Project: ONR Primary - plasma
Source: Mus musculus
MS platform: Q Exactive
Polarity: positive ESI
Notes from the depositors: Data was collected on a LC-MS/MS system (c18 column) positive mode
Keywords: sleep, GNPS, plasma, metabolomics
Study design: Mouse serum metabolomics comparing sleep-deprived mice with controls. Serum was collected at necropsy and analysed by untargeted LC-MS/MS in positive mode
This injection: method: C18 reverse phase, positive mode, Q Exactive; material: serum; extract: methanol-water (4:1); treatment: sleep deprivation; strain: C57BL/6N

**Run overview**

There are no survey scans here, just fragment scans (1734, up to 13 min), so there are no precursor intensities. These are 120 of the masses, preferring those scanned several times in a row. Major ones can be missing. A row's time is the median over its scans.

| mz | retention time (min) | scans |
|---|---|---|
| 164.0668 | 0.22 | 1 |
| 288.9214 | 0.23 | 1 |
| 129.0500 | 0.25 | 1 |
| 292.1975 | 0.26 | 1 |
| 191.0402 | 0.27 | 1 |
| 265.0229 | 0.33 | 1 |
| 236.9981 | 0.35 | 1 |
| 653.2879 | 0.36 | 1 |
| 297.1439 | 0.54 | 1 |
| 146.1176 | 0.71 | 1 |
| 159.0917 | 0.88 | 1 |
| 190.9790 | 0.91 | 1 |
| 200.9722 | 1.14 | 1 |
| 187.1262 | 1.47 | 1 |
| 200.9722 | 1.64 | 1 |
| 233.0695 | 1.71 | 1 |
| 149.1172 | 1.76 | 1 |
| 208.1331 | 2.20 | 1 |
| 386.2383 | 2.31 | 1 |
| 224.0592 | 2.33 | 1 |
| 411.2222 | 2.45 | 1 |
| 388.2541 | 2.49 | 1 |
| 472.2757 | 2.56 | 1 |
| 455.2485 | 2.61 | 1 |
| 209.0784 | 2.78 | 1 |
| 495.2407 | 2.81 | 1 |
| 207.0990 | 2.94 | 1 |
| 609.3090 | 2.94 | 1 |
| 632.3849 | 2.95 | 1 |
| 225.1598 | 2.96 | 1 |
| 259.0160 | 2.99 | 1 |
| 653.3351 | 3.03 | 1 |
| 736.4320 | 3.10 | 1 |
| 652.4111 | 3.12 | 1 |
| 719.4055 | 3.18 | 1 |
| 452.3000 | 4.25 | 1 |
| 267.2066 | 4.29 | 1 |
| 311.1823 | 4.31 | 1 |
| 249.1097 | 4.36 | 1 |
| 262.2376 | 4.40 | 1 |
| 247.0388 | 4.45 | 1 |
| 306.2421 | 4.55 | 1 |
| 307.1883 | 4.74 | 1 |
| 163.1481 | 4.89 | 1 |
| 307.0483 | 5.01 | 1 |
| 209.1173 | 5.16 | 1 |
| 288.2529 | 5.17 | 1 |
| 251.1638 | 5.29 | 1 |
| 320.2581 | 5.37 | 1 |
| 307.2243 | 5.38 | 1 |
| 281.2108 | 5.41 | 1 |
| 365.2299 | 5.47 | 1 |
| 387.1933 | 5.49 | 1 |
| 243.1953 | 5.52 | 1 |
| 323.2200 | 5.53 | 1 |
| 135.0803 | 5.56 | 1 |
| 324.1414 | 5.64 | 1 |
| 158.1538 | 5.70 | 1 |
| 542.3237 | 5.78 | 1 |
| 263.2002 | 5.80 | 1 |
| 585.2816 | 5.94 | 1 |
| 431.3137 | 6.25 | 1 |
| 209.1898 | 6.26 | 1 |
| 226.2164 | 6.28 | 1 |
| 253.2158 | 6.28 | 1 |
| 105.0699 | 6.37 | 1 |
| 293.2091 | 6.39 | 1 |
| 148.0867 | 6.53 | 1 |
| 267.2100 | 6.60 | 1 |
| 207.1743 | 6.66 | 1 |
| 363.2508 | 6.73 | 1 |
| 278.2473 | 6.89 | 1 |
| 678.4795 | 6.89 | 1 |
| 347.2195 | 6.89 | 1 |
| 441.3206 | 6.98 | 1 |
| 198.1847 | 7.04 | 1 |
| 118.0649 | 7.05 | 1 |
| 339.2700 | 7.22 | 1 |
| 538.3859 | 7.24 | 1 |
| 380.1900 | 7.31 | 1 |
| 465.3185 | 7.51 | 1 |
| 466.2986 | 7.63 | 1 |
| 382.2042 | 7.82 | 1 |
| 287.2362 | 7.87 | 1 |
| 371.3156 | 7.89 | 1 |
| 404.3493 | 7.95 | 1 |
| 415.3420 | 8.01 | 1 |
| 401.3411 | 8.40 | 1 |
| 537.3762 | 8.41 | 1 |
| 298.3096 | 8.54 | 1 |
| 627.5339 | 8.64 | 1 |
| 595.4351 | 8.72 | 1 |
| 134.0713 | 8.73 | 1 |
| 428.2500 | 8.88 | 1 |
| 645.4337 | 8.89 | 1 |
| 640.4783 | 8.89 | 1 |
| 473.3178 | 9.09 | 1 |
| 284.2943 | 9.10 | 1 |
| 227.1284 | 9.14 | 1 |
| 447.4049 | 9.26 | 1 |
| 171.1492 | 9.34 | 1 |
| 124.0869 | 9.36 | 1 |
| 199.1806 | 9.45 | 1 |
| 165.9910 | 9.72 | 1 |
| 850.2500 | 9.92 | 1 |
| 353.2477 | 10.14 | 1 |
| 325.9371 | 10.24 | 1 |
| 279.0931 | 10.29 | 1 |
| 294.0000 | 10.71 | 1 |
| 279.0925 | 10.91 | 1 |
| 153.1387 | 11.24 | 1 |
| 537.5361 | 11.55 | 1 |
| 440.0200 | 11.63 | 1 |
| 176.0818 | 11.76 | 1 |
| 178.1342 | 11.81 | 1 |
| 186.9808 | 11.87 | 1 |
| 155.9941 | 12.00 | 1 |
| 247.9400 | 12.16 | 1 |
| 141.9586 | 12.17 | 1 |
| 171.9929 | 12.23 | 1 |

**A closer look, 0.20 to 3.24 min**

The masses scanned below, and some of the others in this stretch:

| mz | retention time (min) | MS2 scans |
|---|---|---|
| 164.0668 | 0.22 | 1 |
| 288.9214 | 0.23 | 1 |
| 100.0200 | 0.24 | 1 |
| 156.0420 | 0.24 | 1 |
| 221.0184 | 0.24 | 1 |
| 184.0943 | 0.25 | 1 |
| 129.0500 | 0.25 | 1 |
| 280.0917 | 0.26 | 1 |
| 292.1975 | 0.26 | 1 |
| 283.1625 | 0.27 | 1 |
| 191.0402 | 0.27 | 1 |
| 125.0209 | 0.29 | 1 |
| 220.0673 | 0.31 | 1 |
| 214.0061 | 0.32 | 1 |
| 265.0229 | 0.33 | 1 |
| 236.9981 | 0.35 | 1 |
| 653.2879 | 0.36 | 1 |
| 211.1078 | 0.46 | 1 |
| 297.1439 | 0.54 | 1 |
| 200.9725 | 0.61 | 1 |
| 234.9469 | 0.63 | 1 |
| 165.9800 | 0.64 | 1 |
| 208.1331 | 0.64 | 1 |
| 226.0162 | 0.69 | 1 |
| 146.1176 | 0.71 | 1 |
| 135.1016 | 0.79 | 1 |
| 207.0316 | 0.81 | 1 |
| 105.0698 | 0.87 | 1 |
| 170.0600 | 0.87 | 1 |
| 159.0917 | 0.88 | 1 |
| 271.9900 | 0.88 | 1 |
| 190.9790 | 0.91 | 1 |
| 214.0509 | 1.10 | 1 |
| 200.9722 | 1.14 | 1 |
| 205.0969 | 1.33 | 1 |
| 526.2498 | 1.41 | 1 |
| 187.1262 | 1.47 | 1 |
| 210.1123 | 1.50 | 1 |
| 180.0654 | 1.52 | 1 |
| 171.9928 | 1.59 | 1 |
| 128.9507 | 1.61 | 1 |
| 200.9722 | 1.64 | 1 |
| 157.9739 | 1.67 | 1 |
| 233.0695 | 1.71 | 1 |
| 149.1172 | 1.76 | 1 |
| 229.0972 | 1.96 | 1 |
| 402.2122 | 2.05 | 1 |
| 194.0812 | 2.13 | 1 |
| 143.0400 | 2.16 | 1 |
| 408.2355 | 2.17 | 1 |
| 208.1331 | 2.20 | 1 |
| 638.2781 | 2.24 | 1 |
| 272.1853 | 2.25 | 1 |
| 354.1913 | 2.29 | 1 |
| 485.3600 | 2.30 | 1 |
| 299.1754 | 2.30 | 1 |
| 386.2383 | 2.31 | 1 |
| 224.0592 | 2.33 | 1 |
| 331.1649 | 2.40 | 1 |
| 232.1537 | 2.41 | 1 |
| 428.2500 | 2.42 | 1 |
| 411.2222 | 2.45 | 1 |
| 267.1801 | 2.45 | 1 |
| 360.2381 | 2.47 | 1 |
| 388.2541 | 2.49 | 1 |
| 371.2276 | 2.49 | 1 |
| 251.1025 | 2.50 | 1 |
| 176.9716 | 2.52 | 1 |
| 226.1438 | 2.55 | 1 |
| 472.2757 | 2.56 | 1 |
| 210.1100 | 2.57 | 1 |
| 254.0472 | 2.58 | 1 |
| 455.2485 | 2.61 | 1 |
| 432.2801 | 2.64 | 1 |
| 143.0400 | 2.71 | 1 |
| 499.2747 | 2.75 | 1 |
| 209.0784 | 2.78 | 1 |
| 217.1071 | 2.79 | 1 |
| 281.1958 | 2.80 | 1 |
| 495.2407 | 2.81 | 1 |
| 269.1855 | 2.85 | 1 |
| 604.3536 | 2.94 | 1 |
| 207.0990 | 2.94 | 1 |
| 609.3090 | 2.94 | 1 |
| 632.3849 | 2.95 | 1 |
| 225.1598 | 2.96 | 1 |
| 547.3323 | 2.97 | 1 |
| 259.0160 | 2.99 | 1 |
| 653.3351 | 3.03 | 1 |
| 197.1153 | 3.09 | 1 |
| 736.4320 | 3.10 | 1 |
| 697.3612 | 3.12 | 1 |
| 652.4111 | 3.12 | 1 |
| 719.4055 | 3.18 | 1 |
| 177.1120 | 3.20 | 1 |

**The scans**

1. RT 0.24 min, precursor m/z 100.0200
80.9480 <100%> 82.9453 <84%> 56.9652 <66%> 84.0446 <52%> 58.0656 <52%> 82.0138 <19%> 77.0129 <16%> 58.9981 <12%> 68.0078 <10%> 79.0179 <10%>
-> Not annotated.

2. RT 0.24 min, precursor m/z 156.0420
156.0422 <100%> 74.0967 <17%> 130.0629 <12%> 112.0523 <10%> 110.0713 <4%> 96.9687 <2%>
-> Neutral losses: CO2 to 112.0523, C3H9N to 96.9687.

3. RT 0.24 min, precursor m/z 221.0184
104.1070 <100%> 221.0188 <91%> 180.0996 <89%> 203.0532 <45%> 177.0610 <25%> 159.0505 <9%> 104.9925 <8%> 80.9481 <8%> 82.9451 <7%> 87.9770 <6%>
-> Ion formula C5H11NaO6P+; adduct and structure open. May be an in-source fragment. Much of the strong signal is not assigned to this ion.

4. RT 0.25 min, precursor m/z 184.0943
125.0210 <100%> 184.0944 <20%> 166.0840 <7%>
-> Ion formula C7H15NNaO3+; adduct and structure open. This scan alone may not settle the call. Estimated probability 0.92.
Peak formulas, by exact mass: 184.0944 C7H15NNaO3+ (precursor) | 166.0840 C7H13NNaO2+ (H2O lost) | 125.0210 C4H6NaO3+ (C3H9N lost)
Ranked candidates for C7H16NO3 [M+Na]+: Carnitine, C[N+](C)(C)CC(O)CC(=O)O (36%) | something else (64%)

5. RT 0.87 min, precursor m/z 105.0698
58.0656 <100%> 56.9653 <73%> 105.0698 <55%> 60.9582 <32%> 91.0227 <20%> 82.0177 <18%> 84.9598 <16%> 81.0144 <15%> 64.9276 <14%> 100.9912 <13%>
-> Ion formula probably C8H9+. May be an in-source fragment. Much of the strong signal is not assigned to this ion.

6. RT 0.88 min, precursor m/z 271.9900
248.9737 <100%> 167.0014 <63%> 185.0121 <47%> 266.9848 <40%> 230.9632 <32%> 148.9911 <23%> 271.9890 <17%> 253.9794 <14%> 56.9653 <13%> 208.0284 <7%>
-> Likely metal adduct ion. Estimated probability 0.60.

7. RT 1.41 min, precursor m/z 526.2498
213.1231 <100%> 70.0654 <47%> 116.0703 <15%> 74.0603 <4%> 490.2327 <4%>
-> Likely formula C23H35N5O9 ([M+H]+, ion C23H36N5O9+). Estimated probability 0.96.
Peak formulas, by exact mass: 213.1231 C10H17N2O3+ | 116.0703 C5H10NO2+ | 74.0603 C3H8NO+ | 70.0654 C4H8N+

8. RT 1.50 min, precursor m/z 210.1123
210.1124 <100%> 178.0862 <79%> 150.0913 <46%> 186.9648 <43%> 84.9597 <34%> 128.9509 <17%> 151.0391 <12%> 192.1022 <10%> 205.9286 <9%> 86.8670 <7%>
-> Ion formula C11H16NO3+; adduct and structure open. Estimated probability 0.95.
Peak formulas, by exact mass: 210.1124 C11H16NO3+ (precursor) | 192.1022 C11H14NO2+ (H2O lost) | 178.0862 C10H12NO2+ (CH4O lost) | 151.0391 C8H7O3+ (C3H9N lost) | 150.0913 C9H12NO+ (C2H4O2 lost)

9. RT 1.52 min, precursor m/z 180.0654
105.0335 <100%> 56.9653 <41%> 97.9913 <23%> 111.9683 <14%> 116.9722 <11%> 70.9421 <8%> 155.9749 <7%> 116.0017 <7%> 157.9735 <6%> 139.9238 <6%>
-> Ion formula C9H10NO3+; adduct and structure open. Estimated probability 0.99. Class: Benzene and substituted derivatives.
Peak formulas, by exact mass: 105.0335 C7H5O+ (C2H5NO2 lost)

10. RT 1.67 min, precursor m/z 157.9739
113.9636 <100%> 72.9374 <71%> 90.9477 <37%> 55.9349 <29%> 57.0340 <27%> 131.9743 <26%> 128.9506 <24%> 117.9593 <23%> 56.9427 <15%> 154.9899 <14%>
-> Likely inorganic or metal-containing ion. Estimated probability 0.80.

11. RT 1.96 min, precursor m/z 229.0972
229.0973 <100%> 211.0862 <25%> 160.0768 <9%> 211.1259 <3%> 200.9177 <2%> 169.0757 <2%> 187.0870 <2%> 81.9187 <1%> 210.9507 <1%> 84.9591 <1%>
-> Ion formula C13H13N2O2+; adduct and structure open. Estimated probability 0.99.
Peak formulas, by exact mass: 229.0973 C13H13N2O2+ (precursor) | 211.0862 C13H11N2O+ (H2O lost) | 187.0870 C11H11N2O+ (C2H2O lost) | 169.0757 C11H9N2+ (C2H4O2 lost)
Ranked candidates for C13H12N2O2 [M+H]+: CC(=O)C1=NCCc2c1[nH]c1cc(O)ccc21 (in silico) (10%) | something else (90%)

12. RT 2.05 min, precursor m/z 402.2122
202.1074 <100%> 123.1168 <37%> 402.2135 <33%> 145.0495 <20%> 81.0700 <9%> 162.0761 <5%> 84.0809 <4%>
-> Likely formula C19H31NO8 ([M+H]+, ion C19H32NO8+). Estimated probability 0.98. Class: Carboxylic acids and derivatives.
Peak formulas, by exact mass: 402.2135 C19H32NO8+ (precursor) | 202.1074 C9H16NO4+ | 162.0761 C6H12NO4+ | 145.0495 C6H9O4+ | 123.1168 C9H15+ | 84.0809 C5H10N+ | 81.0700 C6H9+
Ranked candidates for C19H31NO8 [M+H]+: CC1(C)CC(OC(=O)CCC(=O)O)CC(C)(C)N1CCOC(=O)CCC(=O)O (in silico) (22%) | something else (78%)

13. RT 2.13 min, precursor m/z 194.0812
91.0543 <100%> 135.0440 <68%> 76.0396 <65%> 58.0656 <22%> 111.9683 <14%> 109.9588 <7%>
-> [M+H]+ of C10H11NO3: Phenylacetylglycine, O=C(O)CNC(=O)Cc1ccccc1. Estimated probability 0.91. Class: Carboxylic acids and derivatives.
Peak formulas, by exact mass: 135.0440 C8H7O2+ (C2H5NO lost) | 91.0543 C7H7+ benzyl/tropylium | 76.0396 C2H6NO2+ | 58.0656 C3H8N+
Ranked candidates for C10H11NO3 [M+H]+: Phenylacetylglycine, O=C(O)CNC(=O)Cc1ccccc1 (91%) | something else (9%)

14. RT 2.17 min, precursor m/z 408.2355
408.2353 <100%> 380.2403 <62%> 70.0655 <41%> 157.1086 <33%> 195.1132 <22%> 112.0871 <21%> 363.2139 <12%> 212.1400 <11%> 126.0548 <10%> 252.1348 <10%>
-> Likely formula C18H29N7O4 ([M+H]+, ion C18H30N7O4+). Estimated probability 0.98. Class: Carboxylic acids and derivatives.
Peak formulas, by exact mass: 408.2353 C18H30N7O4+ (precursor) | 380.2403 C17H30N7O3+ (CO lost) | 363.2139 C17H27N6O3+ (CH3NO lost) | 252.1348 C12H18N3O3+ | 212.1400 C10H18N3O2+ | 195.1132 C10H15N2O2+ | 157.1086 C6H13N4O+ | 126.0548 C6H8NO2+ | 112.0871 C5H10N3+ | 70.0655 C4H8N+
Ranked candidates for C18H29N7O4 [M+H]+: N=C(N)NCCCC1NC(=O)C2CCCN2C(=O)C2CCCN2C(=O)CNC1=O (in silico) (14%) | N=C(N)NCCCC1NC(=O)CNC(=O)C2CCCN2C(=O)C2CCCN2C1=O (in silico) (5%) | something else (81%)

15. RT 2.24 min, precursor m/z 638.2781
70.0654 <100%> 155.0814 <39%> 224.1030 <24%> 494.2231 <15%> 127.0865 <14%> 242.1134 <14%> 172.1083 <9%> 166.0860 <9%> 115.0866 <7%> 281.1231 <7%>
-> Likely formula C27H39N7O11 ([M+H]+, ion C27H40N7O11+). Estimated probability 0.91. Class: Polypeptides.
Peak formulas, by exact mass: 494.2231 C22H32N5O8+ | 281.1231 C11H21O8+ | 242.1134 C10H16N3O4+ | 224.1030 C10H14N3O3+ | 172.1083 C7H14N3O2+ | 166.0860 C9H12NO2+ | 155.0814 C7H11N2O2+ | 127.0865 C6H11N2O+ | 115.0866 C5H11N2O+ | 70.0654 C4H8N+

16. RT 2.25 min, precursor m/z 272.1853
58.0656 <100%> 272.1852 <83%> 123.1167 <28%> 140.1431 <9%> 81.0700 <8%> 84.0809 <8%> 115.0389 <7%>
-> Ion formula C14H26NO4+; adduct and structure open. Estimated probability 1.00.
Peak formulas, by exact mass: 272.1852 C14H26NO4+ (precursor) | 140.1431 C9H18N+ | 123.1167 C9H15+ | 115.0389 C5H7O3+ | 84.0809 C5H10N+ | 81.0700 C6H9+ | 58.0656 C3H8N+

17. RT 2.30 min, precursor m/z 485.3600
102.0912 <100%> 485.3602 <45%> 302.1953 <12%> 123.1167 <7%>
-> [M+H]+ of C26H48N2O6; a weak lead is CC1(C)CC(OC(=O)CCC(=O)OC2CC(C)(C)N(CCO)C(C)(C)C2)CC(C)(C)N1CCO or something close to it. Estimated probability 0.52. Class: Piperidines.
Peak formulas, by exact mass: 485.3602 C26H49N2O6+ (precursor) | 302.1953 C15H28NO5+ | 123.1167 C9H15+ | 102.0912 C5H12NO+
Ranked candidates for C26H48N2O6 [M+H]+: CC1(C)CC(OC(=O)CCC(=O)OC2CC(C)(C)N(CCO)C(C)(C)C2)CC(C)(C)N1CCO (42%) | CCON1C(C)(C)CC(OC(=O)CCC(=O)OC2CC(C)(C)N(OCC)C(C)(C)C2)CC1(C)C (4%) | something else (54%)

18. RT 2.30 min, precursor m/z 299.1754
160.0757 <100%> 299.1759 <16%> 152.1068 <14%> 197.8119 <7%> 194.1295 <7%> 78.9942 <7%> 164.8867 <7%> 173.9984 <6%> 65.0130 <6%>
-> Ion formula probably C18H23N2O2+. Estimated probability 0.72.
Peak formulas, by exact mass: 299.1759 C18H23N2O2+ (precursor) | 160.0757 C10H10NO+ | 152.1068 C9H14NO+ | 65.0130 C3HN2+

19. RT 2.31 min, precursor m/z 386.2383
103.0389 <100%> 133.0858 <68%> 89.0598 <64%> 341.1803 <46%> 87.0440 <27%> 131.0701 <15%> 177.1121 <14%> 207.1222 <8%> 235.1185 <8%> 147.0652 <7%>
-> Likely formula C16H32O9 ([M+NH4]+, ion C16H36NO9+). Estimated probability 0.96.
Peak formulas, by exact mass: 341.1803 C14H29O9+ (C2H7N lost) | 207.1222 C9H19O5+ | 177.1121 C8H17O4+ | 147.0652 C6H11O4+ | 133.0858 C6H13O3+ | 131.0701 C6H11O3+ | 103.0389 C4H7O3+ | 89.0598 C4H9O2+ | 87.0440 C4H7O2+
Ranked candidates for C16H32O9 [M+NH4]+: CCOC(=O)COCCOCCOCCOCCOCCOCCO (14%) | something else (86%)

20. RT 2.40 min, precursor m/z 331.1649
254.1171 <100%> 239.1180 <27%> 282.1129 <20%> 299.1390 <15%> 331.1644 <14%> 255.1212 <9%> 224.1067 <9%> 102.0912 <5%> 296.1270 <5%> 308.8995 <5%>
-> Ion formula probably C18H23N2O4+. Estimated probability 0.62.
Peak formulas, by exact mass: 331.1644 C18H23N2O4+ (precursor) | 299.1390 C17H19N2O3+ (CH4O lost) | 296.1270 C18H18NO3+ (H2O + NH3 lost) | 282.1129 C17H16NO3+ | 254.1171 C16H16NO2+ (C2H7NO2 lost) | 239.1180 C15H15N2O+ (C3H8O3 lost) | 224.1067 C15H14NO+ | 102.0912 C5H12NO+

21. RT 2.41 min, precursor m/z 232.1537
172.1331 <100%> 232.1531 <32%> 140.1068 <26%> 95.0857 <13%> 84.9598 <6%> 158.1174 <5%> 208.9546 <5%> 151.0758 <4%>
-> Ion formula C11H22NO4+; adduct and structure open. Estimated probability 0.99.
Peak formulas, by exact mass: 232.1531 C11H22NO4+ (precursor) | 172.1331 C9H18NO2+ (C2H4O2 lost) | 158.1174 C8H16NO2+ (C3H6O2 lost) | 151.0758 C9H11O2+ | 140.1068 C8H14NO+ (C3H8O3 lost) | 95.0857 C7H11+

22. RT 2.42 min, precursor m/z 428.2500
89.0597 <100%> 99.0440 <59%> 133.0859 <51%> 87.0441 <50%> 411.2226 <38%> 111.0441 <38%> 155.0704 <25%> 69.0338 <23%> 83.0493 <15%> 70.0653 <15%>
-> Likely formula C18H34O10 ([M+NH4]+, ion C18H38NO10+). Estimated probability 0.96.
Peak formulas, by exact mass: 411.2226 C18H35O10+ (NH3 lost) | 155.0704 C8H11O3+ | 133.0859 C6H13O3+ | 111.0441 C6H7O2+ | 99.0440 C5H7O2+ | 89.0597 C4H9O2+ | 87.0441 C4H7O2+ | 83.0493 C5H7O+ | 69.0338 C4H5O+

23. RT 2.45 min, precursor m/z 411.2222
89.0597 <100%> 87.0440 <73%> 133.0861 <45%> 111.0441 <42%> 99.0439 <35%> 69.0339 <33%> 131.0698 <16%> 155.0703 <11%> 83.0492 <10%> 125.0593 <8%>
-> Appears at about the same time as scan 22, and together they fit one molecule, C18H34O10, as [M+NH4]+ there and [M+H]+ here. So this ion is probably C18H35O10+.
Peak formulas, by exact mass: 155.0703 C8H11O3+ | 133.0861 C6H13O3+ | 131.0698 C6H11O3+ | 125.0593 C7H9O2+ | 111.0441 C6H7O2+ | 99.0439 C5H7O2+ | 89.0597 C4H9O2+ | 87.0440 C4H7O2+ | 83.0492 C5H7O+ | 69.0339 C4H5O+

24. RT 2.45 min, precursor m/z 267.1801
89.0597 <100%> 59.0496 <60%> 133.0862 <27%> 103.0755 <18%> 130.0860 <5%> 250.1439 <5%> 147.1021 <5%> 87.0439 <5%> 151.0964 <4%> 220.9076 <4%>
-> Likely formula C12H26O6 ([M+H]+, ion C12H27O6+). Estimated probability 0.99. Class: Organooxygen compounds.
Peak formulas, by exact mass: 151.0964 C6H15O4+ | 147.1021 C7H15O3+ | 133.0862 C6H13O3+ | 103.0755 C5H11O2+ | 89.0597 C4H9O2+ | 87.0439 C4H7O2+ | 59.0496 C3H7O+
Ranked candidates for C12H26O6 [M+H]+: CC(O)COCCOCCOCCOCC(C)O (8%) | CC(CO)OCCOCCOCCOC(C)CO (5%) | OCCCOCCOCCOCCOCCCO (5%) | CC(CO)OCC(C)OCCOCCOCCO (in silico) (4%) | CC(O)COC(C)COCCOCCOCCO (in silico) (3%) | something else (75%)

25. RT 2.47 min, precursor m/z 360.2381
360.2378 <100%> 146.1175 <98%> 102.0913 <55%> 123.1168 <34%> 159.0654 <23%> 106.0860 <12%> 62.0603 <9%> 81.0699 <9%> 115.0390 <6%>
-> Ion formula C18H34NO6+; adduct and structure open. Estimated probability 0.99.
Peak formulas, by exact mass: 360.2378 C18H34NO6+ (precursor) | 159.0654 C7H11O4+ | 146.1175 C7H16NO2+ | 123.1168 C9H15+ | 115.0390 C5H7O3+ | 106.0860 C4H12NO2+ | 102.0913 C5H12NO+ | 81.0699 C6H9+ | 62.0603 C2H8NO+

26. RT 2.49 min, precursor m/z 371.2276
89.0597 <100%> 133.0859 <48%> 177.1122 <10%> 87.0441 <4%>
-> [M+H]+ of C16H34O9: Octaethylene glycol, OCCOCCOCCOCCOCCOCCOCCOCCO. Estimated probability 0.92.
Peak formulas, by exact mass: 177.1122 C8H17O4+ from *CCOCCOCCOCCO | 133.0859 C6H13O3+ from *CCOCCOCCO | 89.0597 C4H9O2+ from *CCOCCO | 87.0441 C4H7O2+
Ranked candidates for C16H34O9 [M+H]+: Octaethylene glycol, OCCOCCOCCOCCOCCOCCOCCOCCO (92%) | something else (8%)

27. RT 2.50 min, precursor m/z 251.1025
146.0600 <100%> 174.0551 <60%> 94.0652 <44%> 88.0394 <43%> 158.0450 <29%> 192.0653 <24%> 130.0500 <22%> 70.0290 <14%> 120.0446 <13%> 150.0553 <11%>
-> [M+H]+ of C12H14N2O4; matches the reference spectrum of CC(=O)NC(CC(=O)c1ccccc1N)C(=O)O.
Peak formulas, by exact mass: 192.0653 C10H10NO3+ from *C(CC(=O)c1ccccc1N)C(=O)O | 174.0551 C10H8NO2+ (C2H7NO2 lost) | 158.0450 C6H8NO4+ from *C(=O)CC(NC(C)=O)C(=O)O | 150.0553 C8H8NO2+ | 146.0600 C9H8NO+ | 130.0500 C5H8NO3+ from *CC(NC(C)=O)C(=O)O | 120.0446 C7H6NO+ from *C(=O)c1ccccc1N | 94.0652 C6H8N+ from *c1ccccc1N | 88.0394 C3H6NO2+ | 70.0290 C3H4NO+

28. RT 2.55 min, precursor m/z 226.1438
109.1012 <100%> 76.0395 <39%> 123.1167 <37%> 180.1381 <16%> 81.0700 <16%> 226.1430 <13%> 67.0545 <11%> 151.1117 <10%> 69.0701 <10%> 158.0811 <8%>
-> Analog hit: *N=CC(=O)O with * = one 8:1 acyl chain | [M+H]+ | delta +28.0313 | +C2H4. Formula C12H19NO3, [M+H]+. Treat the relationship as a lead only.
Peak formulas, by exact mass: 226.1430 C12H20NO3+ (precursor) | 180.1381 C11H18NO+ (CH2O2 lost) | 151.1117 C10H15O+ (C2H5NO2 lost) | 123.1167 C9H15+ | 109.1012 C8H13+ | 81.0700 C6H9+ | 76.0395 C2H6NO2+ | 67.0545 C5H7+

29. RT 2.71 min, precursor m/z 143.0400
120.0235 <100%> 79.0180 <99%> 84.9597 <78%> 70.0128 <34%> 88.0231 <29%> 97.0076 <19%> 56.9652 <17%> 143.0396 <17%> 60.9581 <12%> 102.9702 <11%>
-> No confident match or formula.

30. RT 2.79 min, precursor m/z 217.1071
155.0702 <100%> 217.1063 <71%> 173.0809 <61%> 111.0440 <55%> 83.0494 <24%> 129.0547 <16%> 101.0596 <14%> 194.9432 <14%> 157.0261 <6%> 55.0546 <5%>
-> [M+H]+ of C10H16O5; best candidate, uncertain: Lactone G (AA-DEG), O=C1CCCCC(=O)OCCOCCO1. Estimated probability 0.62.
Peak formulas, by exact mass: 217.1063 C10H17O5+ (precursor) | 173.0809 C8H13O4+ (C2H4O lost) | 155.0702 C8H11O3+ (C2H6O2 lost) | 129.0547 C6H9O3+ (C4H8O2 lost) | 111.0440 C6H7O2+ | 101.0596 C5H9O2+ | 83.0494 C5H7O+ | 55.0546 C4H7+
Ranked candidates for C10H16O5 [M+H]+: Lactone G (AA-DEG), O=C1CCCCC(=O)OCCOCCO1 (62%) | something else (38%)

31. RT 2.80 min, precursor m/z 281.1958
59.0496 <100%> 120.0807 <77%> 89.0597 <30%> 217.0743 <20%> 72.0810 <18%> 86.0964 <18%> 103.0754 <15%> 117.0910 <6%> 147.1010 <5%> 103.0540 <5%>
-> Fragments with one fitting formula: 120.0807 C8H10N+, 117.0910 C6H13O2+, 103.0754 C5H11O2+, 89.0597 C4H9O2+, 86.0964 C5H12N+, 72.0810 C4H10N+, 59.0496 C3H7O+.

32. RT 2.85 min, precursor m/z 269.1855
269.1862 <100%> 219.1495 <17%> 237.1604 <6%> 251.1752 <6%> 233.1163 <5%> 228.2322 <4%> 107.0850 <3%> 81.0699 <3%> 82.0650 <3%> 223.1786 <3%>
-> Ion formula probably C14H25N2O3+. Estimated probability 0.86.
Peak formulas, by exact mass: 269.1862 C14H25N2O3+ (precursor) | 251.1752 C14H23N2O2+ (H2O lost) | 237.1604 C13H21N2O2+ (CH4O lost) | 219.1495 C13H19N2O+ | 107.0850 C8H11+ | 82.0650 C5H8N+ | 81.0699 C6H9+

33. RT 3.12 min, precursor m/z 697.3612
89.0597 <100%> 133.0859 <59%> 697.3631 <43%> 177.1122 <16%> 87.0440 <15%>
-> Ion formula probably C30H58NaO16+. Another ion of the same compound would help confirm this. Estimated probability 0.71.
Peak formulas, by exact mass: 697.3631 C30H58NaO16+ (precursor) | 177.1122 C8H17O4+ | 133.0859 C6H13O3+ | 89.0597 C4H9O2+ | 87.0440 C4H7O2+

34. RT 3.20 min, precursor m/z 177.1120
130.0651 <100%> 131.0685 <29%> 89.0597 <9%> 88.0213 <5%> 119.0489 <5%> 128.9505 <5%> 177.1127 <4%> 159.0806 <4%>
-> Ion formula C8H17O4+; adduct and structure open. This scan alone may not settle the call. Much of the strong signal is not assigned to this ion.

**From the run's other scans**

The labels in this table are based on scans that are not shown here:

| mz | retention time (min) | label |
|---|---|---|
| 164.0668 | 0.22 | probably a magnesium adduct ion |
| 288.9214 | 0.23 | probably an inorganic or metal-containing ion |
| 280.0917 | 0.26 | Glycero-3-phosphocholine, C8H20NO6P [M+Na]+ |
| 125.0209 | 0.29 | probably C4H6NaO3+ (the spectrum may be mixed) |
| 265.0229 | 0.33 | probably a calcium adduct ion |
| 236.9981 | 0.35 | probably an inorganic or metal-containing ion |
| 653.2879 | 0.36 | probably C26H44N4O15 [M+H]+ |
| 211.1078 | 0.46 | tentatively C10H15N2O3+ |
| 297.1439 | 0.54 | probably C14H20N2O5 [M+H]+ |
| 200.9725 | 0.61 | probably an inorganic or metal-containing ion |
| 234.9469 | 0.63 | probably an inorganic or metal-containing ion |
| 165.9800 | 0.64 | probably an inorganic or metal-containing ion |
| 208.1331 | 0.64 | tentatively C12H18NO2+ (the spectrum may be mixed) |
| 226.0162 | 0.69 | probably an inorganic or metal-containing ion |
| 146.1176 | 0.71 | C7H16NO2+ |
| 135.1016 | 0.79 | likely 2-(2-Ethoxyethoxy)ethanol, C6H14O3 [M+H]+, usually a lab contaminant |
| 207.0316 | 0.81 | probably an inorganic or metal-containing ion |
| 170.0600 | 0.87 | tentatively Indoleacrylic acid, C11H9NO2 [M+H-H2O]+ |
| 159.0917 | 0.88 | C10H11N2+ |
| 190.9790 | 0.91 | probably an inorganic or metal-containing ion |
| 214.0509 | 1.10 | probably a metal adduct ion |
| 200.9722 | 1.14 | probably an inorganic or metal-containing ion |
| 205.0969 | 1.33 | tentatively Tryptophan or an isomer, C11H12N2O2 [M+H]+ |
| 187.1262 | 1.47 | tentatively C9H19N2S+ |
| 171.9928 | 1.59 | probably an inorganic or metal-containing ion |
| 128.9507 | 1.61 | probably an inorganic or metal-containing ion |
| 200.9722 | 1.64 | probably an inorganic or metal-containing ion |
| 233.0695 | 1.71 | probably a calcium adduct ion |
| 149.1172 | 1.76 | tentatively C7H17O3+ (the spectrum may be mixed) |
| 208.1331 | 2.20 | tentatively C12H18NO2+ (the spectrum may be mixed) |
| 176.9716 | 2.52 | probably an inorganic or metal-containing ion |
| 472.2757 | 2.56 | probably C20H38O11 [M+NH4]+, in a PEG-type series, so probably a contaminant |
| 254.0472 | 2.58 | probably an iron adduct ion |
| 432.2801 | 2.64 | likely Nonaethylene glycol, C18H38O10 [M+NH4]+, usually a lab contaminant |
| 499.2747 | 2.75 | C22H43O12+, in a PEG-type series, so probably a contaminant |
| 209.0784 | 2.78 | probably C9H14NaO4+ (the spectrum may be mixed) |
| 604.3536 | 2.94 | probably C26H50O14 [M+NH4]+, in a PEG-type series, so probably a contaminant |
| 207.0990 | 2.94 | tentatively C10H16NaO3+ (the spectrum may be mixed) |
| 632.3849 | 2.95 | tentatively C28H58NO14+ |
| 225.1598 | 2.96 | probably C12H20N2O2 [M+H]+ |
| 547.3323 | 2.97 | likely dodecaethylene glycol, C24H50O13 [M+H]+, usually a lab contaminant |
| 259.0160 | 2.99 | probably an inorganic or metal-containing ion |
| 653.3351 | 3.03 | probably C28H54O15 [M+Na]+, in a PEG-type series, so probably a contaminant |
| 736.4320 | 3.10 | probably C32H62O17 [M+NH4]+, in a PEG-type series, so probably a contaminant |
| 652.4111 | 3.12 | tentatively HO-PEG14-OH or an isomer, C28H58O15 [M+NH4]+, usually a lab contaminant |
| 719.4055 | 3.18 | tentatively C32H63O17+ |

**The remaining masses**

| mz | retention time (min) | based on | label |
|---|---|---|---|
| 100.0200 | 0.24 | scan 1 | unknown |
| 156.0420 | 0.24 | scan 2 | unknown |
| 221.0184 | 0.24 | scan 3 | probably C5H11NaO6P+ (the spectrum may be mixed) |
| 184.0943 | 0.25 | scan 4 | probably C7H15NNaO3+ |
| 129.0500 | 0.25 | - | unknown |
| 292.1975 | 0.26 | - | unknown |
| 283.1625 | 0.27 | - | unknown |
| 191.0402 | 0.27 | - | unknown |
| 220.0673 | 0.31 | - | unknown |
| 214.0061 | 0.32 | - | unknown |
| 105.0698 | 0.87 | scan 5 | tentatively C8H9+ (the spectrum may be mixed) |
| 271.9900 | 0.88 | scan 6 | probably a metal adduct ion |
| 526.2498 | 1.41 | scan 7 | probably C23H35N5O9 [M+H]+ |
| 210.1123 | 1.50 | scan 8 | C11H16NO3+ |
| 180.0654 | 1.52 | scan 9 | C9H10NO3+ |
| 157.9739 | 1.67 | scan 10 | probably an inorganic or metal-containing ion |
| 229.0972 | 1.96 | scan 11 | C13H13N2O2+ |
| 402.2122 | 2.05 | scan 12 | probably C19H31NO8 [M+H]+ |
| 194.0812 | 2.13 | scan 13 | Phenylacetylglycine, C10H11NO3 [M+H]+ |
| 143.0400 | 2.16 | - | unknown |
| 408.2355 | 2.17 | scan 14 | probably C18H29N7O4 [M+H]+ |
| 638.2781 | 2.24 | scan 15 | probably C27H39N7O11 [M+H]+ |
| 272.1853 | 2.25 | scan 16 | C14H26NO4+ |
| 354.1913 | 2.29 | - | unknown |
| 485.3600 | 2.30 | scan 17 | tentatively CC1(C)CC(OC(=O)CCC(=O)OC2CC(C)(C)N(CCO)C(C)(C)C2)CC(C)(C)N1CCO or an isomer, C26H48N2O6 [M+H]+, usually a lab contaminant |
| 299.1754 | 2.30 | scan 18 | tentatively C18H23N2O2+ |
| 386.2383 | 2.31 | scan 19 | probably C16H32O9 [M+NH4]+ |
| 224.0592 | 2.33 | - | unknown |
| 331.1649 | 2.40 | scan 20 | tentatively C18H23N2O4+ |
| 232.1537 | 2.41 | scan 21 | C11H22NO4+ |
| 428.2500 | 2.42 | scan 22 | probably C18H34O10 [M+NH4]+, in a PEG-type series, so probably a contaminant |
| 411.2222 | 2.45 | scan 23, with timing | probably [M+H]+ of the molecule that gives 428.2500 (C18H34O10), in a PEG-type series, so probably a contaminant |
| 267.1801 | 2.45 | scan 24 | probably C12H26O6 [M+H]+ |
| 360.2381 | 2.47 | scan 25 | C18H34NO6+ |
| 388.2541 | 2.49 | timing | probably [M+NH4]+ of the molecule that gives 371.2276 (Octaethylene glycol), usually a lab contaminant |
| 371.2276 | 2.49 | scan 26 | Octaethylene glycol, C16H34O9 [M+H]+, usually a lab contaminant |
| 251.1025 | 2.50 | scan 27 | putatively CC(=O)NC(CC(=O)c1ccccc1N)C(=O)O, C12H14N2O4 [M+H]+ |
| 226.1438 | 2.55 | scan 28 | probably C12H19NO3 [M+H]+ |
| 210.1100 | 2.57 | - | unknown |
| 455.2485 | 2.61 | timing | probably [M+H]+ of the molecule that gives 472.2757 (C20H38O11), in a PEG-type series, so probably a contaminant |
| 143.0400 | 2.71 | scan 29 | unknown |
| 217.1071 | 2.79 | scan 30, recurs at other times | tentatively Lactone G (AA-DEG), C10H16O5 [M+H]+, usually a lab contaminant (perhaps background, or a peak's tail) |
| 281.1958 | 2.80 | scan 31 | unknown |
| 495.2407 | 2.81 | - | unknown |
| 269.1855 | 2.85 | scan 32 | tentatively C14H25N2O3+ |
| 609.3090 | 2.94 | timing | probably [M+Na]+ of the molecule that gives 604.3536 (C26H50O14), in a PEG-type series, so probably a contaminant |
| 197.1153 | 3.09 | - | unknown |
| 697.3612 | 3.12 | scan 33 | tentatively C30H58NaO16+, in a PEG-type series, so probably a contaminant |
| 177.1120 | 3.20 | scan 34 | probably C8H17O4+ (the spectrum may be mixed) |

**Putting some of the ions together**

- At 2.42 min, 2 masses probably come from one molecule, C18H34O10, in a PEG-type series, so probably a contaminant: 428.2500 [M+NH4]+ and 411.2222 [M+H]+.
- At 2.49 min, 2 masses probably come from one molecule, Octaethylene glycol (C16H34O9), usually a lab contaminant: 371.2276 [M+H]+ and 388.2541 [M+NH4]+.
- At 2.56 min, 2 masses probably come from one molecule, C20H38O11, in a PEG-type series, so probably a contaminant: 472.2757 [M+NH4]+ and 455.2485 [M+H]+.
- At 2.94 min, 2 masses probably come from one molecule, C26H50O14, in a PEG-type series, so probably a contaminant: 604.3536 [M+NH4]+ and 609.3090 [M+Na]+.